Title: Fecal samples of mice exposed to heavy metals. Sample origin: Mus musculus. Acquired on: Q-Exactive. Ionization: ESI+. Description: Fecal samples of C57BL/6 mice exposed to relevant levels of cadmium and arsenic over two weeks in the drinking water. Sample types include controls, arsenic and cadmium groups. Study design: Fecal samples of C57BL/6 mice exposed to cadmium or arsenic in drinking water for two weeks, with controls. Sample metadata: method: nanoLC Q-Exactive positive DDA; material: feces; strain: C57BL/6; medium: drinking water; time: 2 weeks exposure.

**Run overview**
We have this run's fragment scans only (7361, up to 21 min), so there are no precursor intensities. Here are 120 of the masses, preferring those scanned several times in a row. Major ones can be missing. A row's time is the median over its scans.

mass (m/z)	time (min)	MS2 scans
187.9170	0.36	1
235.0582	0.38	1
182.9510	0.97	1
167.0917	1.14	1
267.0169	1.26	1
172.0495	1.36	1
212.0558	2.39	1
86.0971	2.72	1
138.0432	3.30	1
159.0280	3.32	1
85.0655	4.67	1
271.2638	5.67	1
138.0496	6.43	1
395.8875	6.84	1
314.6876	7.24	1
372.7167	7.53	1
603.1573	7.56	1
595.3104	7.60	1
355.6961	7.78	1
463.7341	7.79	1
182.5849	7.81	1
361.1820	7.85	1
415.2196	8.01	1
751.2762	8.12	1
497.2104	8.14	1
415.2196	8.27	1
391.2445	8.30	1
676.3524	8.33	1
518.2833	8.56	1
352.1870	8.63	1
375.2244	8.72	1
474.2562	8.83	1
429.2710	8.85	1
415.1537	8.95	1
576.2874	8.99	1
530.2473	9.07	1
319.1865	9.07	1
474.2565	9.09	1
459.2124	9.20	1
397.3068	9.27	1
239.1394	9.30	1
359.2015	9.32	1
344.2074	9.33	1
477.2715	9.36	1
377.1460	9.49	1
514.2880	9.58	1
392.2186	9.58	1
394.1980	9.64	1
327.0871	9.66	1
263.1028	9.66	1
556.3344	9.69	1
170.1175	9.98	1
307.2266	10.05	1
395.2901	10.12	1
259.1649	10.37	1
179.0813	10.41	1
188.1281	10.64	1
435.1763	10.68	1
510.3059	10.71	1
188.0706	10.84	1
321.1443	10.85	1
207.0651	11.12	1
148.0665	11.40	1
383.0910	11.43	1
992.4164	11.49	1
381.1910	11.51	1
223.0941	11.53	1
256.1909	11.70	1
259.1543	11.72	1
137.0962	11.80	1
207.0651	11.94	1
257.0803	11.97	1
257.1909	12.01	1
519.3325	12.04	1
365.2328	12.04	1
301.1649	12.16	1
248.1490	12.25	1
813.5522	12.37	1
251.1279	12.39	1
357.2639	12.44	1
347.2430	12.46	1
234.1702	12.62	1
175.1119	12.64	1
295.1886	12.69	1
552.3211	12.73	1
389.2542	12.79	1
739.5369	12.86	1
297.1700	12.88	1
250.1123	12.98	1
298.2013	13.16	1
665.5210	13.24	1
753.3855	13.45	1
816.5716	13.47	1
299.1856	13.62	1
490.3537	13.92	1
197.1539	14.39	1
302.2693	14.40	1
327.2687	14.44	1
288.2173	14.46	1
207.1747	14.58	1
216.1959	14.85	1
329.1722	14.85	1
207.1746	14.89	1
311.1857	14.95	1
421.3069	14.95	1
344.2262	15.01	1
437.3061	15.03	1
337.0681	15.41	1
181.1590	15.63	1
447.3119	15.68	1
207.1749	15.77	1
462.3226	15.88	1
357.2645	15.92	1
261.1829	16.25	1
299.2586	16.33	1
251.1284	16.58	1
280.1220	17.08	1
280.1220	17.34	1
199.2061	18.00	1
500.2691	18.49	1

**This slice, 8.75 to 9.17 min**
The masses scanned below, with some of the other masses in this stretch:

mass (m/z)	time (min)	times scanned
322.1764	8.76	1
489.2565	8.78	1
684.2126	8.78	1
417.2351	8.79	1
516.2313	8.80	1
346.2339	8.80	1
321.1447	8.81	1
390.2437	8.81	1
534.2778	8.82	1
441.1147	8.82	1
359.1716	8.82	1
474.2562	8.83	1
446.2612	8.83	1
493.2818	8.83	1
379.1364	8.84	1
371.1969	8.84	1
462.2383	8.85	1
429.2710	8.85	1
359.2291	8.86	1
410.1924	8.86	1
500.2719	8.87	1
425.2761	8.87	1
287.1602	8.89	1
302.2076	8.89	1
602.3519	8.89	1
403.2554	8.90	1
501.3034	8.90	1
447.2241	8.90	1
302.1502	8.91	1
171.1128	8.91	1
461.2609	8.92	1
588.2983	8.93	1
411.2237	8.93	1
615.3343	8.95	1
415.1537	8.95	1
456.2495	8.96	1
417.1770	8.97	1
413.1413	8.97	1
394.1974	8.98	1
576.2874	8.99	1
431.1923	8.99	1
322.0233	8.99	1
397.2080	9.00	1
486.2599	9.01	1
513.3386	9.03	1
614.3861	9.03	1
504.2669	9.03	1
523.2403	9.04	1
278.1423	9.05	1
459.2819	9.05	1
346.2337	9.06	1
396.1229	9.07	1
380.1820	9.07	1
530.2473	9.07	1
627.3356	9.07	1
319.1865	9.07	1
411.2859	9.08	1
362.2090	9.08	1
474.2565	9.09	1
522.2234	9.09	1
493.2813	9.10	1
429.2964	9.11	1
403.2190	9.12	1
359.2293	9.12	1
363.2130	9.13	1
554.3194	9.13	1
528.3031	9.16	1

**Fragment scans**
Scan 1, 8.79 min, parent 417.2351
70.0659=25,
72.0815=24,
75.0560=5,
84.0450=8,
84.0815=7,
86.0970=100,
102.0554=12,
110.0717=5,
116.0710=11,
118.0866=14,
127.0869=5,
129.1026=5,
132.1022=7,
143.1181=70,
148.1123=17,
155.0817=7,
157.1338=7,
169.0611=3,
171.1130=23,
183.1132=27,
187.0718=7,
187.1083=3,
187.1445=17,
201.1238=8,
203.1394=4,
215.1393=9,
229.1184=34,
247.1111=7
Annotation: C18H33N4O7+; most likely C18H32N4O7 as [M+H]+. No structure assigned.
Peaks:
70.0659: C4H8N+
72.0815: C4H10N+
75.0560: C2H7N2O+
84.0450: C4H6NO+
84.0815: C5H10N+
86.0970: C5H12N+
102.0554: C4H8NO2+
110.0717: C5H8N3+
116.0710: C5H10NO2+
118.0866: C5H12NO2+
127.0869: C6H11N2O+
129.1026: C6H13N2O+
132.1022: C6H14NO2+
143.1181: C7H15N2O+
148.1123: C10H14N+
155.0817: C7H11N2O2+
157.1338: C8H17N2O+
171.1130: C8H15N2O2+
183.1132: C9H15N2O2+
187.0718: C7H11N2O4+
187.1445: C9H19N2O2+
201.1238: C9H17N2O3+
203.1394: C9H19N2O3+
215.1393: C10H19N2O3+
229.1184: C10H17N2O4+

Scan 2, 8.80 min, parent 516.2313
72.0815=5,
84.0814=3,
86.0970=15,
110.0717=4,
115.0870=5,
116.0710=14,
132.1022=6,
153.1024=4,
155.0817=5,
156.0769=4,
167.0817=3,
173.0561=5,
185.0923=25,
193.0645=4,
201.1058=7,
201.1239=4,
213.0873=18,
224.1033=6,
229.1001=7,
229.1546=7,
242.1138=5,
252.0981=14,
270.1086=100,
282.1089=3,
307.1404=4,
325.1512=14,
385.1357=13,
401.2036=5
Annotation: Ion formula probably C21H34N5O10+.
Peaks:
72.0815: C4H10N+
86.0970: C5H12N+
115.0870: C5H11N2O+
116.0710: C5H10NO2+
132.1022: C6H14NO2+
155.0817: C7H11N2O2+
173.0561: C6H9N2O4+
185.0923: C8H13N2O3+
213.0873: C9H13N2O4+
224.1033: C10H14N3O3+
242.1138: C10H16N3O4+
252.0981: C11H14N3O4+
270.1086: C11H16N3O5+
385.1357: C15H21N4O8+
401.2036: C17H29N4O7+

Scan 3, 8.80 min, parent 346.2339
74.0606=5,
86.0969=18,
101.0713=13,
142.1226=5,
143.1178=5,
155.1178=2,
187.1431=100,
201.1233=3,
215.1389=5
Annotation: The ion is C16H32N3O5+.

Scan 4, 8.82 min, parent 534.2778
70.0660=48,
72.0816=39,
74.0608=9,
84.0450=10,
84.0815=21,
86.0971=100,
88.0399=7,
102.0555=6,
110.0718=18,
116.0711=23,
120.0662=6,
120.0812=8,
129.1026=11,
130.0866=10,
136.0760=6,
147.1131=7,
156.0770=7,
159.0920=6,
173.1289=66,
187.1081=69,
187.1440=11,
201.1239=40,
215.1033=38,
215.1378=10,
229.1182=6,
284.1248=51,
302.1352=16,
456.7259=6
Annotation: C22H40N5O10+; most likely C22H39N5O10 as [M+H]+. No structure assigned.
Peaks:
70.0660: C4H8N+
72.0816: C4H10N+
74.0608: C3H8NO+
84.0450: C4H6NO+
84.0815: C5H10N+
86.0971: C5H12N+
88.0399: C3H6NO2+
102.0555: C4H8NO2+
110.0718: C5H8N3+
116.0711: C5H10NO2+
120.0662: C4H10NO3+
120.0812: C8H10N+
129.1026: C6H13N2O+
130.0866: C6H12NO2+
136.0760: C8H10NO+
147.1131: C6H15N2O2+
156.0770: C6H10N3O2+
159.0920: C10H11N2+
173.1289: C8H17N2O2+
187.1081: C8H15N2O3+
201.1239: C9H17N2O3+
215.1033: C9H15N2O4+
284.1248: C12H18N3O5+
302.1352: C12H20N3O6+

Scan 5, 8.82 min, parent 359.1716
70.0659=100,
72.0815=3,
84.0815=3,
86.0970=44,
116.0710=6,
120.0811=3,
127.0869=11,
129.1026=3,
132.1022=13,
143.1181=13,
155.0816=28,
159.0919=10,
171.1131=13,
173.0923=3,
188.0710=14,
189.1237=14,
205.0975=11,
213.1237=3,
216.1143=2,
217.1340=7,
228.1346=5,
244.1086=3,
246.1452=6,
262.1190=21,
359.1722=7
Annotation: [M+H]+ of C18H22N4O4; probably O=C(CNC(=O)C1CCCN1)NC(Cc1c[nH]c2ccccc12)C(=O)O or a near isomer.
Peaks:
70.0659: C4H8N+
86.0970: C5H12N+
116.0710: C5H10NO2+
127.0869: C6H11N2O+
132.1022: C6H14NO2+
143.1181: C7H15N2O+
155.0816: C7H11N2O2+
159.0919: C10H11N2+
171.1131: C8H15N2O2+
188.0710: C11H10NO2+
189.1237: C8H17N2O3+
205.0975: C11H13N2O2+
217.1340: C13H17N2O+
228.1346: C10H18N3O3+
262.1190: C13H16N3O3+
359.1722: precursor

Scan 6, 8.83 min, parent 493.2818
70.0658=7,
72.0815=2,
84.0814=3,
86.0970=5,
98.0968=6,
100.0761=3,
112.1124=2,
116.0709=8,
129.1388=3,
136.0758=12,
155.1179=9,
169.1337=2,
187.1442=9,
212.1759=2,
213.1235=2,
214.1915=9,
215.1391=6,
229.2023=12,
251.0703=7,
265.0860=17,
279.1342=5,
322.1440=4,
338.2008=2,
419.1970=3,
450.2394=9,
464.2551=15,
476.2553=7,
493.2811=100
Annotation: Ion formula probably C28H37N4O4+. Class: 2-arylbenzofuran flavonoids.
Peaks:
70.0658: C4H8N+
72.0815: C4H10N+
84.0814: C5H10N+
86.0970: C5H12N+
98.0968: C6H12N+
100.0761: C5H10NO+
112.1124: C7H14N+
116.0709: C5H10NO2+
129.1388: C7H17N2+
136.0758: C8H10NO+
155.1179: C8H15N2O+
169.1337: C9H17N2O+
187.1442: C9H19N2O2+
212.1759: C11H22N3O+
213.1235: C10H17N2O3+
214.1915: C11H24N3O+
215.1391: C10H19N2O3+
229.2023: C11H25N4O+
279.1342: C14H19N2O4+
338.2008: C21H26N2O2+•
419.1970: C25H27N2O4+
450.2394: C26H32N3O4+
464.2551: C27H34N3O4+
476.2553: C28H34N3O4+
493.2811: precursor
Structure candidates for C28H36N4O4 [M+H]+, most likely first:
O=C1C2c3cc(ccc3OC2c2ccc(O)cc2)C2CC(O)=NCCCN1CCCCNCCCN2 (48%)
something else (52%)

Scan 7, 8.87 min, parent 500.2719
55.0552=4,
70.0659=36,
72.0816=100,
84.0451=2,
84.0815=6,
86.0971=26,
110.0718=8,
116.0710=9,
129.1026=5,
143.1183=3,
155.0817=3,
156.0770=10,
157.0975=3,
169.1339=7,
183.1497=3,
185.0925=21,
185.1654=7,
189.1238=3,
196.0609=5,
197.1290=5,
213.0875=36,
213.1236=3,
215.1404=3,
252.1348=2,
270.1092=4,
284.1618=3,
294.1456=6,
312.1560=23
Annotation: C22H38N5O8+; most likely C22H37N5O8 as [M+H]+. No structure assigned.
Peaks:
70.0659: C4H8N+
72.0816: C4H10N+
84.0815: C5H10N+
86.0971: C5H12N+
110.0718: C5H8N3+
116.0710: C5H10NO2+
129.1026: C6H13N2O+
156.0770: C6H10N3O2+
169.1339: C9H17N2O+
185.0925: C8H13N2O3+
185.1654: C10H21N2O+
196.0609: C9H10NO4+
197.1290: C10H17N2O2+
213.0875: C9H13N2O4+
270.1092: C11H16N3O5+
294.1456: C14H20N3O4+
312.1560: C14H22N3O5+

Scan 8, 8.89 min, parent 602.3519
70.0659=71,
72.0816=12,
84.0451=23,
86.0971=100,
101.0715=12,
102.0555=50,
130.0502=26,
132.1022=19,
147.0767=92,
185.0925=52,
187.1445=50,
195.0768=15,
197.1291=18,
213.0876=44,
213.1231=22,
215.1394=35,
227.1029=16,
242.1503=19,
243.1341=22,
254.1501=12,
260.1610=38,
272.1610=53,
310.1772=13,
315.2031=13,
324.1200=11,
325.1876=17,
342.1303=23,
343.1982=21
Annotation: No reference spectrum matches. No confident formula. Small ions: 147.0767 C5H11N2O3+, 130.0502 C5H8NO3+, 102.0555 C4H8NO2+, 101.0715 C4H9N2O+, 86.0971 C5H12N+, 84.0451 C4H6NO+, 72.0816 C4H10N+, 70.0659 C4H8N+.

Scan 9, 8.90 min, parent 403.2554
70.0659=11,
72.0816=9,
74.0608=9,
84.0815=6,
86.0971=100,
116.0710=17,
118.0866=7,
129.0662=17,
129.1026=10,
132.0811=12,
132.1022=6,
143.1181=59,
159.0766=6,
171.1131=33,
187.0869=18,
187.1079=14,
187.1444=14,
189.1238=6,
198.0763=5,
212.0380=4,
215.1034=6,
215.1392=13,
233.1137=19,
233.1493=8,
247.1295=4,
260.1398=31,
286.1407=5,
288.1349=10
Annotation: C18H35N4O6+; most likely C18H34N4O6 as [M+H]+. No structure assigned.
Peaks:
70.0659: C4H8N+
72.0816: C4H10N+
74.0608: C3H8NO+
84.0815: C5H10N+
86.0971: C5H12N+
116.0710: C5H10NO2+
118.0866: C5H12NO2+
129.0662: C5H9N2O2+
129.1026: C6H13N2O+
132.0811: C9H10N+
132.1022: C6H14NO2+
143.1181: C7H15N2O+
159.0766: C6H11N2O3+
171.1131: C8H15N2O2+
187.0869: C11H11N2O+
187.1079: C8H15N2O3+
187.1444: C9H19N2O2+
189.1238: C8H17N2O3+
198.0763: C9H12NO4+
215.1034: C9H15N2O4+
215.1392: C10H19N2O3+
233.1137: C9H17N2O5+
247.1295: C10H19N2O5+
286.1407: C12H20N3O5+

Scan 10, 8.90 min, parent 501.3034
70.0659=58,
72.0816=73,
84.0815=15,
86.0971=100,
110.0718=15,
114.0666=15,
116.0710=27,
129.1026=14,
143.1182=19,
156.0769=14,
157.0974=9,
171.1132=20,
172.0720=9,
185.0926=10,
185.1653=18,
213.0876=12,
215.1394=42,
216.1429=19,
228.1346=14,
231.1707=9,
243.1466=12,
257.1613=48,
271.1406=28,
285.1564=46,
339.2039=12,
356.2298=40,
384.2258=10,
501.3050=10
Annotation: C22H41N6O7+; most likely C22H40N6O7 as [M+H]+. No structure assigned.
Peaks:
70.0659: C4H8N+
72.0816: C4H10N+
84.0815: C5H10N+
86.0971: C5H12N+
110.0718: C5H8N3+
114.0666: C4H8N3O+
116.0710: C5H10NO2+
129.1026: C6H13N2O+
143.1182: C7H15N2O+
156.0769: C6H10N3O2+
157.0974: C7H13N2O2+
171.1132: C8H15N2O2+
172.0720: C6H10N3O3+
185.0926: C8H13N2O3+
185.1653: C10H21N2O+
213.0876: C9H13N2O4+
215.1394: C10H19N2O3+
228.1346: C10H18N3O3+
231.1707: C11H23N2O3+
243.1466: C10H19N4O3+
257.1613: C11H21N4O3+
271.1406: C11H19N4O4+
285.1564: C12H21N4O4+
339.2039: C16H27N4O4+
356.2298: C16H30N5O4+
384.2258: C17H30N5O5+
501.3050: precursor

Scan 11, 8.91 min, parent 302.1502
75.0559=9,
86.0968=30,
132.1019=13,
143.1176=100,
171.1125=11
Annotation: [M+H]+ of C16H19N3O3; probably trp-pro, NC(Cc1c[nH]c2ccccc12)C(=O)N1CCCC1C(=O)O or a near isomer. Class: Carboxylic acids and derivatives. This scan alone may not settle the call.
Peaks:
75.0559: C2H7N2O+
86.0968: C5H12N+
132.1019: C6H14NO2+
143.1176: C7H15N2O+

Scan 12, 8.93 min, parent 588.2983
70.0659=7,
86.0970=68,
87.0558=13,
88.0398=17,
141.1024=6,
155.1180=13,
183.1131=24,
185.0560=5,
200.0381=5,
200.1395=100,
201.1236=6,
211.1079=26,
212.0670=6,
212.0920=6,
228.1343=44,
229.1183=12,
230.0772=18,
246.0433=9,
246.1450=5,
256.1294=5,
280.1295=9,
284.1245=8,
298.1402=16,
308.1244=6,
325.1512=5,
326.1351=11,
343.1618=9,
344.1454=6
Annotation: C24H42N7O10+; most likely C24H41N7O10 as [M+H]+. No structure assigned. This scan alone may not settle the call.
Peaks:
70.0659: C4H8N+
86.0970: C5H12N+
87.0558: C3H7N2O+
88.0398: C3H6NO2+
141.1024: C7H13N2O+
155.1180: C8H15N2O+
183.1131: C9H15N2O2+
185.0560: C7H9N2O4+
200.1395: C9H18N3O2+
201.1236: C9H17N2O3+
211.1079: C10H15N2O3+
212.0670: C8H10N3O4+
212.0920: C10H14NO4+
256.1294: C11H18N3O4+
280.1295: C13H18N3O4+
284.1245: C12H18N3O5+
298.1402: C13H20N3O5+
326.1351: C14H20N3O6+

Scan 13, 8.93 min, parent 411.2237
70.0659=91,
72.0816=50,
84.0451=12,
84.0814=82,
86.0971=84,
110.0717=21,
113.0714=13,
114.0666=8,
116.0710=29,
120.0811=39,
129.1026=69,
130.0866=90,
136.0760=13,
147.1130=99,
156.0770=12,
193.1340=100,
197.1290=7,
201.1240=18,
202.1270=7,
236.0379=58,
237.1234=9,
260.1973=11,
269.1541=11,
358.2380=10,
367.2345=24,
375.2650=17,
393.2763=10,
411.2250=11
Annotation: Ion formula probably C19H31N4O6+. This ion alone may not settle the call.
Peaks:
70.0659: C4H8N+
72.0816: C4H10N+
84.0451: C4H6NO+
84.0814: C5H10N+
86.0971: C5H12N+
110.0717: C5H8N3+
113.0714: C5H9N2O+
114.0666: C4H8N3O+
116.0710: C5H10NO2+
120.0811: C8H10N+
129.1026: C6H13N2O+
130.0866: C6H12NO2+
136.0760: C8H10NO+
147.1130: C6H15N2O2+
156.0770: C6H10N3O2+
193.1340: C11H17N2O+
197.1290: C10H17N2O2+
201.1240: C9H17N2O3+
237.1234: C12H17N2O3+
260.1973: C12H26N3O3+
367.2345: C18H31N4O4+
411.2250: precursor

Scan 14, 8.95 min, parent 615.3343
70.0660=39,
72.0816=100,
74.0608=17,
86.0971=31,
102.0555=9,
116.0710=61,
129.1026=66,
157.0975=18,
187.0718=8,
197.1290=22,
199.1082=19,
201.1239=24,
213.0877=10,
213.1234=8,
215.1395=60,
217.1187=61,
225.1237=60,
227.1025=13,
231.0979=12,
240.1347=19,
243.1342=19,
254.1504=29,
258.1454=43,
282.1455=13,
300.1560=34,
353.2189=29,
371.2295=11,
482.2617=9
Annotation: C27H47N6O10+; most likely C27H46N6O10 as [M+H]+. No structure assigned.
Peaks:
70.0660: C4H8N+
72.0816: C4H10N+
74.0608: C3H8NO+
86.0971: C5H12N+
102.0555: C4H8NO2+
116.0710: C5H10NO2+
129.1026: C6H13N2O+
157.0975: C7H13N2O2+
187.0718: C7H11N2O4+
197.1290: C10H17N2O2+
199.1082: C9H15N2O3+
201.1239: C9H17N2O3+
213.0877: C9H13N2O4+
213.1234: C10H17N2O3+
215.1395: C10H19N2O3+
217.1187: C9H17N2O4+
225.1237: C11H17N2O3+
231.0979: C9H15N2O5+
240.1347: C11H18N3O3+
243.1342: C11H19N2O4+
254.1504: C12H20N3O3+
258.1454: C11H20N3O4+
282.1455: C13H20N3O4+
300.1560: C13H22N3O5+
482.2617: C22H36N5O7+

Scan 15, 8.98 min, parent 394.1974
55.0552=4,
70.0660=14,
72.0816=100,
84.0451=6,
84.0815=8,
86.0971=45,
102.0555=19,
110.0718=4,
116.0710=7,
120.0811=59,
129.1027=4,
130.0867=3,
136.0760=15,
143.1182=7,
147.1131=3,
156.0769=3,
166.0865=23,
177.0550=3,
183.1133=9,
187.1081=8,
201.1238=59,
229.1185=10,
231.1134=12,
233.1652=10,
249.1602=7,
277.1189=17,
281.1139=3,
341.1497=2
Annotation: Tentatively Val-Glu-Phe, CC(C)C(N)C(=O)NC(CCC(=O)O)C(=O)NC(Cc1ccccc1)C(=O)O or a related isomer (C19H27N3O6, [M+H]+). Class: Carboxylic acids and derivatives.
Peaks:
70.0660: C4H8N+
72.0816: C4H10N+
84.0451: C4H6NO+
84.0815: C5H10N+
86.0971: C5H12N+
102.0555: C4H8NO2+
110.0718: C5H8N3+
116.0710: C5H10NO2+
120.0811: C8H10N+
136.0760: C8H10NO+
143.1182: C7H15N2O+
166.0865: C9H12NO2+
183.1133: C9H15N2O2+
187.1081: C8H15N2O3+
201.1238: C9H17N2O3+
229.1185: C10H17N2O4+
231.1134: C13H15N2O2+
233.1652: C14H21N2O+
249.1602: C14H21N2O2+
277.1189: C14H17N2O4+

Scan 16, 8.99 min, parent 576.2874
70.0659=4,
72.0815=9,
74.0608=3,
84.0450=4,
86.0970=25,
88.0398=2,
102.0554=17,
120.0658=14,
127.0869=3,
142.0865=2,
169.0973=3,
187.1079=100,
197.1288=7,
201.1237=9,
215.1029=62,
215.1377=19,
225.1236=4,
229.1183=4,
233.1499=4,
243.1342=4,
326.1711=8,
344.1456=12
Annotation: C24H42N5O11+; most likely C24H41N5O11 as [M+H]+. No structure assigned.
Peaks:
72.0815: C4H10N+
86.0970: C5H12N+
102.0554: C4H8NO2+
120.0658: C4H10NO3+
187.1079: C8H15N2O3+
197.1288: C10H17N2O2+
201.1237: C9H17N2O3+
215.1029: C9H15N2O4+
233.1499: C10H21N2O4+
243.1342: C11H19N2O4+
326.1711: C15H24N3O5+
344.1456: C14H22N3O7+
Structure candidates for C24H41N5O11 [M+H]+, most likely first:
CC(C)CC(NC(=O)C(CCC(=O)O)NC(=O)C(NC(=O)C(N)CC(=O)O)C(C)C)C(=O)NC(C(=O)O)C(C)O (in silico) (11%)
something else (89%)

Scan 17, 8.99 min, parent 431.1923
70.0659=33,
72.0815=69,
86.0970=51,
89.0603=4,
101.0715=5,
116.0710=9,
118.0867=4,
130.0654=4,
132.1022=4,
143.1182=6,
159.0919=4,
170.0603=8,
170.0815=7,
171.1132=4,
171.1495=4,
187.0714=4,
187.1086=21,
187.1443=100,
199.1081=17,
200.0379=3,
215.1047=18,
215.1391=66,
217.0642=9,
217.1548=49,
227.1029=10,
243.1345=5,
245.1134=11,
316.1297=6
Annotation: C21H27N4O6+; most likely C21H26N4O6 as [M+H]+. No structure assigned.
Peaks:
70.0659: C4H8N+
72.0815: C4H10N+
86.0970: C5H12N+
101.0715: C4H9N2O+
116.0710: C5H10NO2+
118.0867: C5H12NO2+
143.1182: C7H15N2O+
159.0919: C10H11N2+
170.0603: C11H8NO+
170.0815: C8H12NO3+
171.1132: C8H15N2O2+
171.1495: C9H19N2O+
187.0714: C7H11N2O4+
187.1086: C8H15N2O3+
187.1443: C9H19N2O2+
199.1081: C9H15N2O3+
215.1047: C9H15N2O4+
215.1391: C10H19N2O3+
217.1548: C10H21N2O3+
227.1029: C10H15N2O4+
243.1345: C11H19N2O4+
245.1134: C10H17N2O5+
316.1297: C16H18N3O4+

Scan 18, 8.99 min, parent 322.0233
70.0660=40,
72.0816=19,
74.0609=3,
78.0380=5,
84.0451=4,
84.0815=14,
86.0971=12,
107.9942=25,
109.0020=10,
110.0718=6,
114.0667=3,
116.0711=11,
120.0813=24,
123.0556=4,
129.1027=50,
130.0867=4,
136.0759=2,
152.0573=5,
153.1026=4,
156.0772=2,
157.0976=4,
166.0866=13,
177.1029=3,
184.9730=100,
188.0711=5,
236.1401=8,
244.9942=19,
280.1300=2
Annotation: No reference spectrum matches. No confident formula. Small ions: 120.0813 C8H10N+, 116.0711 C5H10NO2+, 110.0718 C5H8N3+, 86.0971 C5H12N+, 84.0815 C5H10N+, 72.0816 C4H10N+, 70.0660 C4H8N+.

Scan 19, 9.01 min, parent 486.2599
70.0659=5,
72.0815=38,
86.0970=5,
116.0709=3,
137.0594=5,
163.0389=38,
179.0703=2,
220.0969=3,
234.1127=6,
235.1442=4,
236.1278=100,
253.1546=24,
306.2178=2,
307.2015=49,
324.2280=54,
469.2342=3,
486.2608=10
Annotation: C26H36N3O6+; most likely C26H35N3O6 as [M+H]+. No structure assigned.

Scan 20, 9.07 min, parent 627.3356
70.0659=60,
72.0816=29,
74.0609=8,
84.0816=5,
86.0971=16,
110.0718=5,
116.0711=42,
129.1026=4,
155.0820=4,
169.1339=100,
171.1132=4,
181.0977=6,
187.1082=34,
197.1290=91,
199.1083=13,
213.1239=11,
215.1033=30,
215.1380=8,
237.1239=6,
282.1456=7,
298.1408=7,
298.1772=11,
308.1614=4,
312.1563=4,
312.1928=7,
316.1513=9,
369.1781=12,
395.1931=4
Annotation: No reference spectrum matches. No confident formula. Small ions: 116.0711 C5H10NO2+, 110.0718 C5H8N3+, 86.0971 C5H12N+, 84.0816 C5H10N+, 74.0609 C3H8NO+, 72.0816 C4H10N+, 70.0659 C4H8N+.

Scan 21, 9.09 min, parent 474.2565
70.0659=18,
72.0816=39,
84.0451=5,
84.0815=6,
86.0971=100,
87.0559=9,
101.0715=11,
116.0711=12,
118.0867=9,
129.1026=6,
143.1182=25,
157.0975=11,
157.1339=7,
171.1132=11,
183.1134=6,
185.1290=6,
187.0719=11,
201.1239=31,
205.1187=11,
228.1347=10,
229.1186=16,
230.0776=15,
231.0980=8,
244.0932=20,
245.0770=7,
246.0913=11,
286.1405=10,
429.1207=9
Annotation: C20H36N5O8+; most likely C20H35N5O8 as [M+H]+. No structure assigned. This scan alone may not settle the call.
Peaks:
70.0659: C4H8N+
72.0816: C4H10N+
84.0451: C4H6NO+
84.0815: C5H10N+
86.0971: C5H12N+
87.0559: C3H7N2O+
101.0715: C4H9N2O+
116.0711: C5H10NO2+
118.0867: C5H12NO2+
129.1026: C6H13N2O+
143.1182: C7H15N2O+
157.0975: C7H13N2O2+
157.1339: C8H17N2O+
171.1132: C8H15N2O2+
183.1134: C9H15N2O2+
185.1290: C9H17N2O2+
187.0719: C7H11N2O4+
201.1239: C9H17N2O3+
205.1187: C8H17N2O4+
228.1347: C10H18N3O3+
229.1186: C10H17N2O4+
230.0776: C8H12N3O5+
231.0980: C9H15N2O5+
244.0932: C9H14N3O5+
286.1405: C12H20N3O5+

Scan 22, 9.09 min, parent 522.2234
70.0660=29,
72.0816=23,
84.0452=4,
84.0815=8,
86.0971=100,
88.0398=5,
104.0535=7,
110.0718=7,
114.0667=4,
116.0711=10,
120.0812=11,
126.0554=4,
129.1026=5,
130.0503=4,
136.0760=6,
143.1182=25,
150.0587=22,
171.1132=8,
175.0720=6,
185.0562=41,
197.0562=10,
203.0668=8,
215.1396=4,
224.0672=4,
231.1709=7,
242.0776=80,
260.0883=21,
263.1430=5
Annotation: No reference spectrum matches. Tentative formulas, best first: C28H32N3O7+ 0.12. Small ions: 120.0812 C8H10N+, 116.0711 C5H10NO2+, 110.0718 C5H8N3+, 88.0398 C3H6NO2+, 86.0971 C5H12N+, 84.0815 C5H10N+, 72.0816 C4H10N+, 70.0660 C4H8N+.

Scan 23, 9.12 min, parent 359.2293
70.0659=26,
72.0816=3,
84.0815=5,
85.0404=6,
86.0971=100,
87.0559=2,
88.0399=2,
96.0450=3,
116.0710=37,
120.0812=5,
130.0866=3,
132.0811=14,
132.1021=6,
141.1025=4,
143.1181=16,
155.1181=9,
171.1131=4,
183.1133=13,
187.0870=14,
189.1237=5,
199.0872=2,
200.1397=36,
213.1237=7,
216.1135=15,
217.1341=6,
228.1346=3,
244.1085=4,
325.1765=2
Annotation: Tentatively Asn-Leu-Ile, CCC(C)C(NC(=O)C(CC(C)C)NC(=O)C(N)CC(N)=O)C(=O)O or a related isomer (C16H30N4O5, [M+H]+). Class: Polypeptides.
Peaks:
70.0659: C4H8N+
84.0815: C5H10N+
85.0404: C3H5N2O+
86.0971: C5H12N+
116.0710: C5H10NO2+
120.0812: C8H10N+
132.0811: C9H10N+
132.1021: C6H14NO2+
143.1181: C7H15N2O+
155.1181: C8H15N2O+
171.1131: C8H15N2O2+
183.1133: C9H15N2O2+
187.0870: C11H11N2O+
189.1237: C8H17N2O3+
200.1397: C9H18N3O2+
213.1237: C10H17N2O3+
217.1341: C13H17N2O+

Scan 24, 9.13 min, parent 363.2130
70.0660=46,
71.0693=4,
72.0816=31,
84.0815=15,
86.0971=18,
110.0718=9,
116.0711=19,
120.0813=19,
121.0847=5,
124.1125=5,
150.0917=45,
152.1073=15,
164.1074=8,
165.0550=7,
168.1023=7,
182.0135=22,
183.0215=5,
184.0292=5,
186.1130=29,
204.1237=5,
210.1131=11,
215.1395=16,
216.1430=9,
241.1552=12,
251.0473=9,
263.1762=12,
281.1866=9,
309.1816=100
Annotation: C16H31N2O7+; most likely C16H30N2O7 as [M+H]+. No structure assigned.
Peaks:
70.0660: C4H8N+
72.0816: C4H10N+
84.0815: C5H10N+
86.0971: C5H12N+
116.0711: C5H10NO2+
120.0813: C8H10N+
124.1125: C8H14N+
150.0917: C9H12NO+
152.1073: C9H14NO+
164.1074: C10H14NO+
165.0550: C9H9O3+
168.1023: C9H14NO2+
186.1130: C9H16NO3+
204.1237: C9H18NO4+
215.1395: C10H19N2O3+
241.1552: C12H21N2O3+
263.1762: C15H23N2O2+
281.1866: C15H25N2O3+
309.1816: C16H25N2O4+

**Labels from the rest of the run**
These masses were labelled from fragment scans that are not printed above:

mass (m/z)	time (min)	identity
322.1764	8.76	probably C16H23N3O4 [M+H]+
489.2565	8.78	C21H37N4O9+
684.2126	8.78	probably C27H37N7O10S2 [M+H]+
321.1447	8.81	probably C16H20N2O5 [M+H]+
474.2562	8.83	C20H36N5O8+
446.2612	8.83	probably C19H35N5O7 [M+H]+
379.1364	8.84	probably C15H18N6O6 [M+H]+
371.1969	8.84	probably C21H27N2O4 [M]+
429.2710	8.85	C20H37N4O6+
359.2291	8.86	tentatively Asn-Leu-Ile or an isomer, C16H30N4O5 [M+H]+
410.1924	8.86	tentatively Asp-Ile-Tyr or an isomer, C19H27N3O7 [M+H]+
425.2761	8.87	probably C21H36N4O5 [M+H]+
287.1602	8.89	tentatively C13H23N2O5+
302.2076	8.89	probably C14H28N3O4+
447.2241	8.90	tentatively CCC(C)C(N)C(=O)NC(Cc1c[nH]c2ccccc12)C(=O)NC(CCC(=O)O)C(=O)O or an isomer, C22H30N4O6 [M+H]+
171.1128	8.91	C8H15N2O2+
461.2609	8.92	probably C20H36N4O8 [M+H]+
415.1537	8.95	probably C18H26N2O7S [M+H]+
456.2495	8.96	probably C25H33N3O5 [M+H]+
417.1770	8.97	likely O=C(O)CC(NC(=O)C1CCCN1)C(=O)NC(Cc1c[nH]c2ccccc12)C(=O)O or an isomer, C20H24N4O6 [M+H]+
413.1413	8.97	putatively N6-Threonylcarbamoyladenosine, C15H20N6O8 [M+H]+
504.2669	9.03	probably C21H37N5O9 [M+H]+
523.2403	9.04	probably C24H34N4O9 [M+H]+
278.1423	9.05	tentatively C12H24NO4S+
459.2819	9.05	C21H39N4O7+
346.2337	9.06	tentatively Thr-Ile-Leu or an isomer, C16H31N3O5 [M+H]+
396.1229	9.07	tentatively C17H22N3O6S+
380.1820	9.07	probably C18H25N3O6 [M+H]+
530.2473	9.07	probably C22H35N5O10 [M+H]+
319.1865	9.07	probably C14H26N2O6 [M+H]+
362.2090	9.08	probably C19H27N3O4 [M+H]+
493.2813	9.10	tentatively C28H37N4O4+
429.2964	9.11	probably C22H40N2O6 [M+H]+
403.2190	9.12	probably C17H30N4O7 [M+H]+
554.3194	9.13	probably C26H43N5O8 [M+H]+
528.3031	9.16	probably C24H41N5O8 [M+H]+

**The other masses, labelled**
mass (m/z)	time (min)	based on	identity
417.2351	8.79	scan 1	probably C18H32N4O7 [M+H]+
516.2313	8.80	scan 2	tentatively C21H34N5O10+
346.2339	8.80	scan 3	probably C16H32N3O5+
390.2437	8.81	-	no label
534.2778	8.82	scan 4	probably C22H39N5O10 [M+H]+
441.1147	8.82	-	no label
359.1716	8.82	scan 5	likely O=C(CNC(=O)C1CCCN1)NC(Cc1c[nH]c2ccccc12)C(=O)O or an isomer, C18H22N4O4 [M+H]+
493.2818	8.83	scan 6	tentatively C28H37N4O4+
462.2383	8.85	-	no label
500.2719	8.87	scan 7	probably C22H37N5O8 [M+H]+
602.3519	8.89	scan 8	no label
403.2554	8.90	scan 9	probably C18H34N4O6 [M+H]+
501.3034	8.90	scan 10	probably C22H40N6O7 [M+H]+
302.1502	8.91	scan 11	likely trp-pro or an isomer, C16H19N3O3 [M+H]+
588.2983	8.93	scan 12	probably C24H41N7O10 [M+H]+
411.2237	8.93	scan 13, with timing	probably [M+NH4]+ of the molecule that gives 394.1974 (tentatively Val-Glu-Phe or an isomer)
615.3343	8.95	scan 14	probably C27H46N6O10 [M+H]+
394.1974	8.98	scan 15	tentatively Val-Glu-Phe or an isomer, C19H27N3O6 [M+H]+
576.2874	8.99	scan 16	probably C24H41N5O11 [M+H]+
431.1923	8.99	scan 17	probably C21H26N4O6 [M+H]+
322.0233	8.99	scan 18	no label
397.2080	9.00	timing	probably [M+NH4]+ of the molecule that gives 380.1820 (C18H25N3O6)
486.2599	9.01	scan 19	probably C26H35N3O6 [M+H]+
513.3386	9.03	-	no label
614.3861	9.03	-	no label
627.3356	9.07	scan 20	no label
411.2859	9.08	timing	probably [M+H-H2O]+ of the molecule that gives 429.2964 (C22H40N2O6)
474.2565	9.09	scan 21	probably C20H35N5O8 [M+H]+
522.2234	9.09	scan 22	no label
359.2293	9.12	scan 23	tentatively Asn-Leu-Ile or an isomer, C16H30N4O5 [M+H]+
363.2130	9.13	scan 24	probably C16H30N2O7 [M+H]+

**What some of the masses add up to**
- At 8.98 min, 2 masses probably come from one molecule, tentatively Val-Glu-Phe or an isomer (C19H27N3O6): 394.1974 [M+H]+ and 411.2237 [M+NH4]+.
- At 9.07 min, 2 masses probably come from one molecule, C18H25N3O6: 380.1820 [M+H]+ and 397.2080 [M+NH4]+.
- At 9.11 min, 2 masses probably come from one molecule, C22H40N2O6: 429.2964 [M+H]+ and 411.2859 [M+H-H2O]+.